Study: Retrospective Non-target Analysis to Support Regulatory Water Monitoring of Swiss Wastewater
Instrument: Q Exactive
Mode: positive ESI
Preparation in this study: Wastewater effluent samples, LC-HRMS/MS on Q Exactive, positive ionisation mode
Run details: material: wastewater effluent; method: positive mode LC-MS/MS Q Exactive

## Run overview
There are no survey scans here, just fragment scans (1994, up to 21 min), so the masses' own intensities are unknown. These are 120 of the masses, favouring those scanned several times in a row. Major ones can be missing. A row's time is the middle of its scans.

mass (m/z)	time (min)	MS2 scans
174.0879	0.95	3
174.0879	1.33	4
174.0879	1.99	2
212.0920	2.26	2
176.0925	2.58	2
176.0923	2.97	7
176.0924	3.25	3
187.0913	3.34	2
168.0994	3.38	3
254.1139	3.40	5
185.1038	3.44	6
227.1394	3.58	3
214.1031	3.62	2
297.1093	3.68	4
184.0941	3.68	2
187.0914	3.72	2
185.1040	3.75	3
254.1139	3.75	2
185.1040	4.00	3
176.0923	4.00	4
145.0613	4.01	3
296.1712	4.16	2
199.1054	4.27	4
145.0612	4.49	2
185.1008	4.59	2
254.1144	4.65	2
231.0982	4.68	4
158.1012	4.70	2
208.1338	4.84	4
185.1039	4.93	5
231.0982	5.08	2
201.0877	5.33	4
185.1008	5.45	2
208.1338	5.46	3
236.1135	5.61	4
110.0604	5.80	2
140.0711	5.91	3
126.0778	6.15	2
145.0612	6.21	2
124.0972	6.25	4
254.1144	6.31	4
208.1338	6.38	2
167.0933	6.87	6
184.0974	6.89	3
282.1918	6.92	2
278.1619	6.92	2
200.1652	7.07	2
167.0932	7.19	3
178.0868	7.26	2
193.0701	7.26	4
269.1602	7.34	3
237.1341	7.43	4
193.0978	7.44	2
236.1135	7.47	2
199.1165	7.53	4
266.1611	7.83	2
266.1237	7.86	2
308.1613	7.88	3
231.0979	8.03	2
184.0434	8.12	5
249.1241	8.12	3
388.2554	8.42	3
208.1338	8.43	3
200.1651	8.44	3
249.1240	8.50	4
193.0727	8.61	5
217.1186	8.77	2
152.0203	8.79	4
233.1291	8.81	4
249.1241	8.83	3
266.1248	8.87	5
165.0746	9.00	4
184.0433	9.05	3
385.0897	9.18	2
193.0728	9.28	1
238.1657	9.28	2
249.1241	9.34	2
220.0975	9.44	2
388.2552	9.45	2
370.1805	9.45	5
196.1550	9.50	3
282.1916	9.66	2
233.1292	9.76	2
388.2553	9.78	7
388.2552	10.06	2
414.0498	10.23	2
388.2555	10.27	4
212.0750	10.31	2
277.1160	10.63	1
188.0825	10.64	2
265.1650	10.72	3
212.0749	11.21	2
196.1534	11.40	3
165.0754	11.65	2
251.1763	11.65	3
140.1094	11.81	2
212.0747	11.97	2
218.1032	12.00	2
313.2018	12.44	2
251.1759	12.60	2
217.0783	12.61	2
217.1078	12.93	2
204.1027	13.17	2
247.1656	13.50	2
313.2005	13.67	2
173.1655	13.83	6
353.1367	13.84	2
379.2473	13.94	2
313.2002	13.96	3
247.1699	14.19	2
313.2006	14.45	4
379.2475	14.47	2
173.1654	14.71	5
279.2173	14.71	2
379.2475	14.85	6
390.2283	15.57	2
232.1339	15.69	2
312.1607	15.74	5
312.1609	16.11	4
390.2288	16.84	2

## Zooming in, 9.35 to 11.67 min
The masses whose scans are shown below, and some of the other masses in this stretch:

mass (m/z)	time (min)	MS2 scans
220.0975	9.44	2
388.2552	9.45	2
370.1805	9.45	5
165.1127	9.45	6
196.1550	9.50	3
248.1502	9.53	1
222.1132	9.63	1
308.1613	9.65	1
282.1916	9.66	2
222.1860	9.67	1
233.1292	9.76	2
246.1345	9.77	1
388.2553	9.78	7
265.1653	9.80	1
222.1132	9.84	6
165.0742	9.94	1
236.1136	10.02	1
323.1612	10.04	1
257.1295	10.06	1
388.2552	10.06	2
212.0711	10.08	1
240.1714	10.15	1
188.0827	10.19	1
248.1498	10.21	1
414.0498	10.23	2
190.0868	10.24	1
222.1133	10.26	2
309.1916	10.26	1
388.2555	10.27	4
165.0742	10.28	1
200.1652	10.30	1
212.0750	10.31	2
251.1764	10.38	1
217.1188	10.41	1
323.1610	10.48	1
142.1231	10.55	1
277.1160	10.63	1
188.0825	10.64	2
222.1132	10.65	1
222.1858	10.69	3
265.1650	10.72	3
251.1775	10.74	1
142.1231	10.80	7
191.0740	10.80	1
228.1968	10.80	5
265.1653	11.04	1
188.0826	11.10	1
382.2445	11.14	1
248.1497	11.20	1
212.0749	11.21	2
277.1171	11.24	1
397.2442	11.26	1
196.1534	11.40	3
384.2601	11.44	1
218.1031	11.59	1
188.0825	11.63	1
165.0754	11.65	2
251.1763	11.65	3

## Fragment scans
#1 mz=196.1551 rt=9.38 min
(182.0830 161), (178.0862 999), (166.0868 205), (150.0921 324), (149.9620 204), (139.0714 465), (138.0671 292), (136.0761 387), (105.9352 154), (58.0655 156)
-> Tentative composition C8H22NO4+. This scan alone may not settle the call.

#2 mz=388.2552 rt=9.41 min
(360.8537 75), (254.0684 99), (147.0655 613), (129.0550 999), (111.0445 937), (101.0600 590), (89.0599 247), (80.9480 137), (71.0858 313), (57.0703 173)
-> Reads as magnesium adduct ion (MgC18H38NO6+).

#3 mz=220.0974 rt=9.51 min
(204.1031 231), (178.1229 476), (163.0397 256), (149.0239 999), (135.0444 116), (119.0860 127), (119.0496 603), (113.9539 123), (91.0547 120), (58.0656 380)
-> Ion formula C12H14NO3+; adduct and structure open.
Peak formulas, by exact mass:
  163.0397 C9H7O3+
  149.0239 C8H5O3+
  135.0444 C8H7O2+
  119.0860 C9H11+
  119.0496 C8H7O+
  91.0547 C7H7+
  58.0656 C3H8N+

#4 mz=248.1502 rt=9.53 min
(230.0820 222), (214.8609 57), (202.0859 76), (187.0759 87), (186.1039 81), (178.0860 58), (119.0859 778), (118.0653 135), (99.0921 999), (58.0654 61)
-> Small ions: 99.0921 C5H11N2+, 58.0654 C3H8N+. No confident formula. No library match.

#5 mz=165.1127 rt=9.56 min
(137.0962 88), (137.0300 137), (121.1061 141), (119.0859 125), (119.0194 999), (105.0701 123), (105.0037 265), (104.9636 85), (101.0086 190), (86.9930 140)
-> Tentative composition C7H17O4+. This scan alone may not settle the call. Some main peaks are unassigned, so the spectrum may be mixed.

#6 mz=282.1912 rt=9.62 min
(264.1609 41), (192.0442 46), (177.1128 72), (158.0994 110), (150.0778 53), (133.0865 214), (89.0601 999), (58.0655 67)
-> Likely 18-Crown-6, C1COCCOCCOCCOCCOCCO1 (C12H24O6, [M+NH4]+).
Peak formulas, by exact mass:
  177.1128 C8H17O4+
  133.0865 C6H13O3+
  89.0601 C4H9O2+
Candidates for C12H24O6 [M+NH4]+, with the chance of each:
  0.78 18-Crown-6, C1COCCOCCOCCOCCOCCO1
  0.22 something else

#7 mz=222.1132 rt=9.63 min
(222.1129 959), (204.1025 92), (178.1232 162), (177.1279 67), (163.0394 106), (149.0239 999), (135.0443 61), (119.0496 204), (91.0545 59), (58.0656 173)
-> Ion formula C12H16NO3+; adduct and structure open.
Peak formulas, by exact mass:
  222.1129 C12H16NO3+ (precursor)
  204.1025 C12H14NO2+
  178.1232 C11H16NO+
  163.0394 C9H7O3+
  149.0239 C8H5O3+
  135.0443 C8H7O2+
  119.0496 C8H7O+
  91.0545 C7H7+
  58.0656 C3H8N+

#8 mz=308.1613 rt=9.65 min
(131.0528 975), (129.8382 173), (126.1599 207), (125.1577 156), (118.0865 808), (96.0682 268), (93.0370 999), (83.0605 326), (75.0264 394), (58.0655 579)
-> Small ions: 118.0865 C5H12NO2+, 83.0605 C4H7N2+, 58.0655 C3H8N+. No confident formula. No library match.

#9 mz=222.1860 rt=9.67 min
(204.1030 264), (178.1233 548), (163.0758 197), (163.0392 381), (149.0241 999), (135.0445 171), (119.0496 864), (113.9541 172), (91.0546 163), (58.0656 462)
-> C14H24NO+; most likely C14H23NO as [M+H]+. No structure assigned.

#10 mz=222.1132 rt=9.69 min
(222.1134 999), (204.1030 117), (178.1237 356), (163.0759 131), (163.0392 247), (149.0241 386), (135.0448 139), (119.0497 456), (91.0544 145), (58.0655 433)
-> Ion formula C12H16NO3+; adduct and structure open.
Peak formulas, by exact mass:
  222.1134 C12H16NO3+ (precursor)
  204.1030 C12H14NO2+
  178.1237 C11H16NO+
  163.0759 C10H11O2+
  163.0392 C9H7O3+
  149.0241 C8H5O3+
  135.0448 C8H7O2+
  119.0497 C8H7O+
  91.0544 C7H7+
  58.0655 C3H8N+
Candidates for C12H16NO3 [M]+, with the chance of each:
  0.09 C[N+](C)(C)CC(=O)c1ccc(C(=O)O)cc1 (in silico)
  0.07 C[N+](C)(C)C(C(=O)O)C(=O)c1ccccc1 (in silico)
  0.84 something else

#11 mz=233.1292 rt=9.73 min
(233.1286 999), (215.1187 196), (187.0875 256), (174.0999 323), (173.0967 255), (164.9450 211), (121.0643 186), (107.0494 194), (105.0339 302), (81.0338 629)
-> Tentative composition C13H17N2O2+.
Peak formulas, by exact mass:
  233.1286 C13H17N2O2+ (precursor)
  215.1187 C13H15N2O+
  187.0875 C11H11N2O+
  173.0967 C12H13O+
  121.0643 C8H9O+
  107.0494 C7H7O+
  105.0339 C7H5O+
  81.0338 C5H5O+

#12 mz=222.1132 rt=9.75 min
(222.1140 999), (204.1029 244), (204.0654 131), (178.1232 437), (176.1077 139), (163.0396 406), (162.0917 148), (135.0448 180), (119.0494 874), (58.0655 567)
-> Ion formula C12H16NO3+; adduct and structure open.
Peak formulas, by exact mass:
  222.1140 C12H16NO3+ (precursor)
  204.1029 C12H14NO2+
  178.1232 C11H16NO+
  176.1077 C11H14NO+
  163.0396 C9H7O3+
  162.0917 C10H12NO+
  135.0448 C8H7O2+
  119.0494 C8H7O+
  58.0655 C3H8N+

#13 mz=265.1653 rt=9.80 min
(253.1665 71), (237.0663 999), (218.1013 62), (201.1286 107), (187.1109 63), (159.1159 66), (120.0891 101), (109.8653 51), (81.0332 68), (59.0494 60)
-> Tentative composition C12H25O6+. This scan alone may not settle the call. Some main peaks are unassigned, so the spectrum may be mixed.

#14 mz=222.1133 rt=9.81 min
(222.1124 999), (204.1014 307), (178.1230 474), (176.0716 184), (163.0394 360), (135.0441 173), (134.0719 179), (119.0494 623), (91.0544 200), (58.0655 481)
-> Ion formula C12H16NO3+; adduct and structure open.
Peak formulas, by exact mass:
  222.1124 C12H16NO3+ (precursor)
  178.1230 C11H16NO+
  176.0716 C10H10NO2+
  163.0394 C9H7O3+
  135.0441 C8H7O2+
  119.0494 C8H7O+
  91.0544 C7H7+
  58.0655 C3H8N+

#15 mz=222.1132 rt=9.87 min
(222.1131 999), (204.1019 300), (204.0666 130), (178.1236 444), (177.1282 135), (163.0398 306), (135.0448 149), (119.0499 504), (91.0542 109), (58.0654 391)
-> Ion formula C12H16NO3+; adduct and structure open.
Peak formulas, by exact mass:
  222.1131 C12H16NO3+ (precursor)
  204.1019 C12H14NO2+
  178.1236 C11H16NO+
  163.0398 C9H7O3+
  135.0448 C8H7O2+
  119.0499 C8H7O+
  91.0542 C7H7+
  58.0654 C3H8N+

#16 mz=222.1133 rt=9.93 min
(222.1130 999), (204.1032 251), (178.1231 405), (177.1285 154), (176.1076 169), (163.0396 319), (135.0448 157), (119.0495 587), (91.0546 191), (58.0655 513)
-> Ion formula C12H16NO3+; adduct and structure open.
Peak formulas, by exact mass:
  222.1130 C12H16NO3+ (precursor)
  204.1032 C12H14NO2+
  178.1231 C11H16NO+
  176.1076 C11H14NO+
  163.0396 C9H7O3+
  135.0448 C8H7O2+
  119.0495 C8H7O+
  91.0546 C7H7+
  58.0655 C3H8N+

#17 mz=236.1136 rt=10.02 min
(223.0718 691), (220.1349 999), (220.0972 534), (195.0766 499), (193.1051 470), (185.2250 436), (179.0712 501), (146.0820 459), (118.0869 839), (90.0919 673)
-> Ion formula C9H18NO6+; adduct and structure open. This scan alone may not settle the call. Some main peaks are unassigned, so the spectrum may be mixed.

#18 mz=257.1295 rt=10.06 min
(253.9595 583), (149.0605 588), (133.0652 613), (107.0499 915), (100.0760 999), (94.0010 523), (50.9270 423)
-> Tentative composition C15H17N2O2+. This scan alone may not settle the call.
Peak formulas, by exact mass:
  149.0605 C9H9O2+
  133.0652 C9H9O+
  107.0499 C7H7O+
  100.0760 C5H10NO+

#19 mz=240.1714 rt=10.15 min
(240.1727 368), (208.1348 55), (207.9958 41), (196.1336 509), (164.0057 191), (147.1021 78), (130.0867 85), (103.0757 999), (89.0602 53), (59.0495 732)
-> Ion formula C12H22N3O2+; adduct and structure open. This scan alone may not settle the call.
Peak formulas, by exact mass:
  240.1727 C12H22N3O2+ (precursor)
  196.1336 C11H18NO2+
  130.0867 C6H12NO2+
  103.0757 C5H11O2+
  59.0495 C3H7O+

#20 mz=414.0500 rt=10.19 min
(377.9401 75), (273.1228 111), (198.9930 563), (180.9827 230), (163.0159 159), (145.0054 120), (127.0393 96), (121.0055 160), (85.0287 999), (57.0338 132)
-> [M+NH4]+ of C12H19Cl3O8. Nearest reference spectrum Sucralose, OCC1OC(OC2(CCl)OC(CCl)C(O)C2O)C(O)C(O)C1Cl; the fit is partial, so an isomer is as likely.
Peak formulas, by exact mass:
  198.9930 C6H9Cl2O3+
  180.9827 C6H7Cl2O2+
  163.0159 C6H8ClO3+
  145.0054 C6H6ClO2+
  127.0393 C6H7O3+
  121.0055 C4H6ClO2+
  85.0287 C4H5O2+

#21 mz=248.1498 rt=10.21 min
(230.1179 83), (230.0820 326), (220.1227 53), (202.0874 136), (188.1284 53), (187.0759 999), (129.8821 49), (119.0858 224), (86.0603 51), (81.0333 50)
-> Ion formula C11H22NO5+; adduct and structure open. This scan alone may not settle the call. Some main peaks are unassigned, so the spectrum may be mixed.

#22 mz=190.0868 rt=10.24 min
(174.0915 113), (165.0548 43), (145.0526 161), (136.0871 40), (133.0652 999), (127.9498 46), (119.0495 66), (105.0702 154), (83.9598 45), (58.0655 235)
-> Ion formula C11H12NO2+; adduct and structure open.
Peak formulas, by exact mass:
  145.0526 C9H7NO+•
  133.0652 C9H9O+
  119.0495 C8H7O+
  105.0702 C8H9+
  58.0655 C3H8N+

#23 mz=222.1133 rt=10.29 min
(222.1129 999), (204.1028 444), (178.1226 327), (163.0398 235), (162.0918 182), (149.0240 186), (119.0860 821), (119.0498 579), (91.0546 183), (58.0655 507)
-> Ion formula C12H16NO3+; adduct and structure open.
Peak formulas, by exact mass:
  222.1129 C12H16NO3+ (precursor)
  204.1028 C12H14NO2+
  178.1226 C11H16NO+
  163.0398 C9H7O3+
  162.0918 C10H12NO+
  149.0240 C8H5O3+
  119.0860 C9H11+
  119.0498 C8H7O+
  91.0546 C7H7+
  58.0655 C3H8N+

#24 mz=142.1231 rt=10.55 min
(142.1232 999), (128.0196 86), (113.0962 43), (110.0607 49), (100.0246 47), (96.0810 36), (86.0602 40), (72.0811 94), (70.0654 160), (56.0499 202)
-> Ion formula C8H16NO+; adduct and structure open.
Peak formulas, by exact mass:
  142.1232 C8H16NO+ (precursor)
  113.0962 C7H13O+
  96.0810 C6H10N+
  86.0602 C4H8NO+
  72.0811 C4H10N+
  70.0654 C4H8N+
  56.0499 C3H6N+

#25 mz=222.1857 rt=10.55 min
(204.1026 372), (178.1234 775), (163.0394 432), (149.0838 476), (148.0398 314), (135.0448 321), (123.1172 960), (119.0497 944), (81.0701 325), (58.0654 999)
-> Ion formula C14H24NO+; adduct and structure open.
Peak formulas, by exact mass:
  178.1234 C11H16NO+
  123.1172 C9H15+
  119.0497 C8H7O+
  81.0701 C6H9+
  58.0654 C3H8N+

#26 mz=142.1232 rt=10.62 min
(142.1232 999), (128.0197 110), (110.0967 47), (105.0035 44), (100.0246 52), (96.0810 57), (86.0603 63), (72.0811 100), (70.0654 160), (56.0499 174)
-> Ion formula C8H16NO+; adduct and structure open.
Peak formulas, by exact mass:
  142.1232 C8H16NO+ (precursor)
  110.0967 C7H12N+
  96.0810 C6H10N+
  86.0603 C4H8NO+
  72.0811 C4H10N+
  70.0654 C4H8N+
  56.0499 C3H6N+

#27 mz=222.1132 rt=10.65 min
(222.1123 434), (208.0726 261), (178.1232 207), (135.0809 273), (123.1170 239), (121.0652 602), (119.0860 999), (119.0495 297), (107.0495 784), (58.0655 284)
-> C12H16NO3+; most likely C12H15NO3 as [M+H]+. No structure assigned.
Peak formulas, by exact mass:
  222.1123 C12H16NO3+ (precursor)
  178.1232 C11H16NO+
  135.0809 C9H11O+
  123.1170 C9H15+
  121.0652 C8H9O+
  119.0860 C9H11+
  119.0495 C8H7O+
  107.0495 C7H7O+
  58.0655 C3H8N+

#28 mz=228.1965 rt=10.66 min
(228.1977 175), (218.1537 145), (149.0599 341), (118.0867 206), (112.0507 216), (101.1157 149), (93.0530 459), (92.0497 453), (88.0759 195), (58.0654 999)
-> Ion formula C13H26NO2+; adduct and structure open.
Peak formulas, by exact mass:
  228.1977 C13H26NO2+ (precursor)
  118.0867 C5H12NO2+
  92.0497 C6H6N+
  88.0759 C4H10NO+
  58.0654 C3H8N+

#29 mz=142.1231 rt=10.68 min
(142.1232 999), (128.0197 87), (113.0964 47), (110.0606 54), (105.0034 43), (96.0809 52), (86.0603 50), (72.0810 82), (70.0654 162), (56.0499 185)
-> Ion formula C8H16NO+; adduct and structure open.
Peak formulas, by exact mass:
  142.1232 C8H16NO+ (precursor)
  113.0964 C7H13O+
  96.0809 C6H10N+
  86.0603 C4H8NO+
  72.0810 C4H10N+
  70.0654 C4H8N+
  56.0499 C3H6N+

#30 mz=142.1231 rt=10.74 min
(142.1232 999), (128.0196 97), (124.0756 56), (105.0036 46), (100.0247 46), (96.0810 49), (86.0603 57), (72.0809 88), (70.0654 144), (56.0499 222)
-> Ion formula C8H16NO+; adduct and structure open.
Peak formulas, by exact mass:
  142.1232 C8H16NO+ (precursor)
  96.0810 C6H10N+
  86.0603 C4H8NO+
  72.0809 C4H10N+
  70.0654 C4H8N+
  56.0499 C3H6N+

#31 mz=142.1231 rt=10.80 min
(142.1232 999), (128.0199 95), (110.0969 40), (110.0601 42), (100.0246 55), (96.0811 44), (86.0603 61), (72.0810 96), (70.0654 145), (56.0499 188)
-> Ion formula C8H16NO+; adduct and structure open.
Peak formulas, by exact mass:
  142.1232 C8H16NO+ (precursor)
  110.0969 C7H12N+
  96.0811 C6H10N+
  86.0603 C4H8NO+
  72.0810 C4H10N+
  70.0654 C4H8N+
  56.0499 C3H6N+

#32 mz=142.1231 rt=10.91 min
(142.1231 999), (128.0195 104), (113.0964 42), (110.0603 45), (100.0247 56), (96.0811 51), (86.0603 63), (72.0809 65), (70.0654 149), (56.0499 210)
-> Ion formula C8H16NO+; adduct and structure open.
Peak formulas, by exact mass:
  142.1231 C8H16NO+ (precursor)
  113.0964 C7H13O+
  96.0811 C6H10N+
  86.0603 C4H8NO+
  72.0809 C4H10N+
  70.0654 C4H8N+
  56.0499 C3H6N+

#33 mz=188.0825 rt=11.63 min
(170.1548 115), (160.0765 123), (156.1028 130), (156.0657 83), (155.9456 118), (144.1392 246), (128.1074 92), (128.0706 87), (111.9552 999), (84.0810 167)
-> Small ions: 128.1074 C7H14NO+, 84.0810 C5H10N+. No confident formula. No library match.

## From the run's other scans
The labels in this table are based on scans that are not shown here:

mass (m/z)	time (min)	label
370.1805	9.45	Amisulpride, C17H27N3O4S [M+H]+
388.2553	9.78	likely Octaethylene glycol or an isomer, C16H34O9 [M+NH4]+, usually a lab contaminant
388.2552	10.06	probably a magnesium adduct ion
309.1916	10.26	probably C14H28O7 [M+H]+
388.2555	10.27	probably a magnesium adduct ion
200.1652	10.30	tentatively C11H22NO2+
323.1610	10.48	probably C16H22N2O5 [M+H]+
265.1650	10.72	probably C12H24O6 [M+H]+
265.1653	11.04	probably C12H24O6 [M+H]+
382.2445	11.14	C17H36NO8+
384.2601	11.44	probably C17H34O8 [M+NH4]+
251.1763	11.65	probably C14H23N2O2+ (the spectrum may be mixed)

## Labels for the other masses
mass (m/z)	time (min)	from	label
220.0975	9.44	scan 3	C12H14NO3+
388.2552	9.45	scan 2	probably a magnesium adduct ion
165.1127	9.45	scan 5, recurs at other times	tentatively C7H17O4+ (the spectrum may be mixed) (perhaps background, or a peak's tail)
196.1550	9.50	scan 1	tentatively C8H22NO4+
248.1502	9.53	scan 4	unknown
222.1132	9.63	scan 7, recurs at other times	C12H16NO3+ (perhaps background, or a peak's tail)
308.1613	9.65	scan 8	unknown
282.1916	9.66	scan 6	likely 18-Crown-6, C12H24O6 [M+NH4]+, usually a lab contaminant
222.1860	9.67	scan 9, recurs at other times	probably C14H23NO [M+H]+ (perhaps background, or a peak's tail)
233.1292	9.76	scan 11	tentatively C13H17N2O2+
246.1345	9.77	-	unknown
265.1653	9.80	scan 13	tentatively C12H25O6+ (the spectrum may be mixed)
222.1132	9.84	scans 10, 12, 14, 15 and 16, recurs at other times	C12H16NO3+ (perhaps background, or a peak's tail)
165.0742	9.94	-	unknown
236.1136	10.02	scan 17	probably C9H18NO6+ (the spectrum may be mixed)
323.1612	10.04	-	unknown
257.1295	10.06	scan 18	tentatively C15H17N2O2+
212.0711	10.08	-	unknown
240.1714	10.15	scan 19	probably C12H22N3O2+
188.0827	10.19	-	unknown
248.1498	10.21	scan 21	probably C11H22NO5+ (the spectrum may be mixed)
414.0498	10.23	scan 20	tentatively Sucralose or an isomer, C12H19Cl3O8 [M+NH4]+
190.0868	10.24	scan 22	C11H12NO2+
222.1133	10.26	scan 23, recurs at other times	C12H16NO3+ (perhaps background, or a peak's tail)
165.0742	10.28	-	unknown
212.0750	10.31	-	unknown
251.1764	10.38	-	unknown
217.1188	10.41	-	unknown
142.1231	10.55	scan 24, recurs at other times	C8H16NO+ (perhaps background, or a peak's tail)
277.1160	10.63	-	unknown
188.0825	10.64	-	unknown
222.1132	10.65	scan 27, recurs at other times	probably C12H15NO3 [M+H]+ (perhaps background, or a peak's tail)
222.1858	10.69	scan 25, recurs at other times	C14H24NO+ (perhaps background, or a peak's tail)
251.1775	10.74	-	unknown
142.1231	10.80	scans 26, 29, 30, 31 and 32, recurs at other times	C8H16NO+ (perhaps background, or a peak's tail)
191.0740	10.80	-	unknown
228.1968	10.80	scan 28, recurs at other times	C13H26NO2+ (perhaps background, or a peak's tail)
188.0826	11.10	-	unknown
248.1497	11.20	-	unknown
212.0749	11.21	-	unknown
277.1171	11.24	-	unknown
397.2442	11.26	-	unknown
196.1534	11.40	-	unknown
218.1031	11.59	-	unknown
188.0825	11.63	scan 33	unknown
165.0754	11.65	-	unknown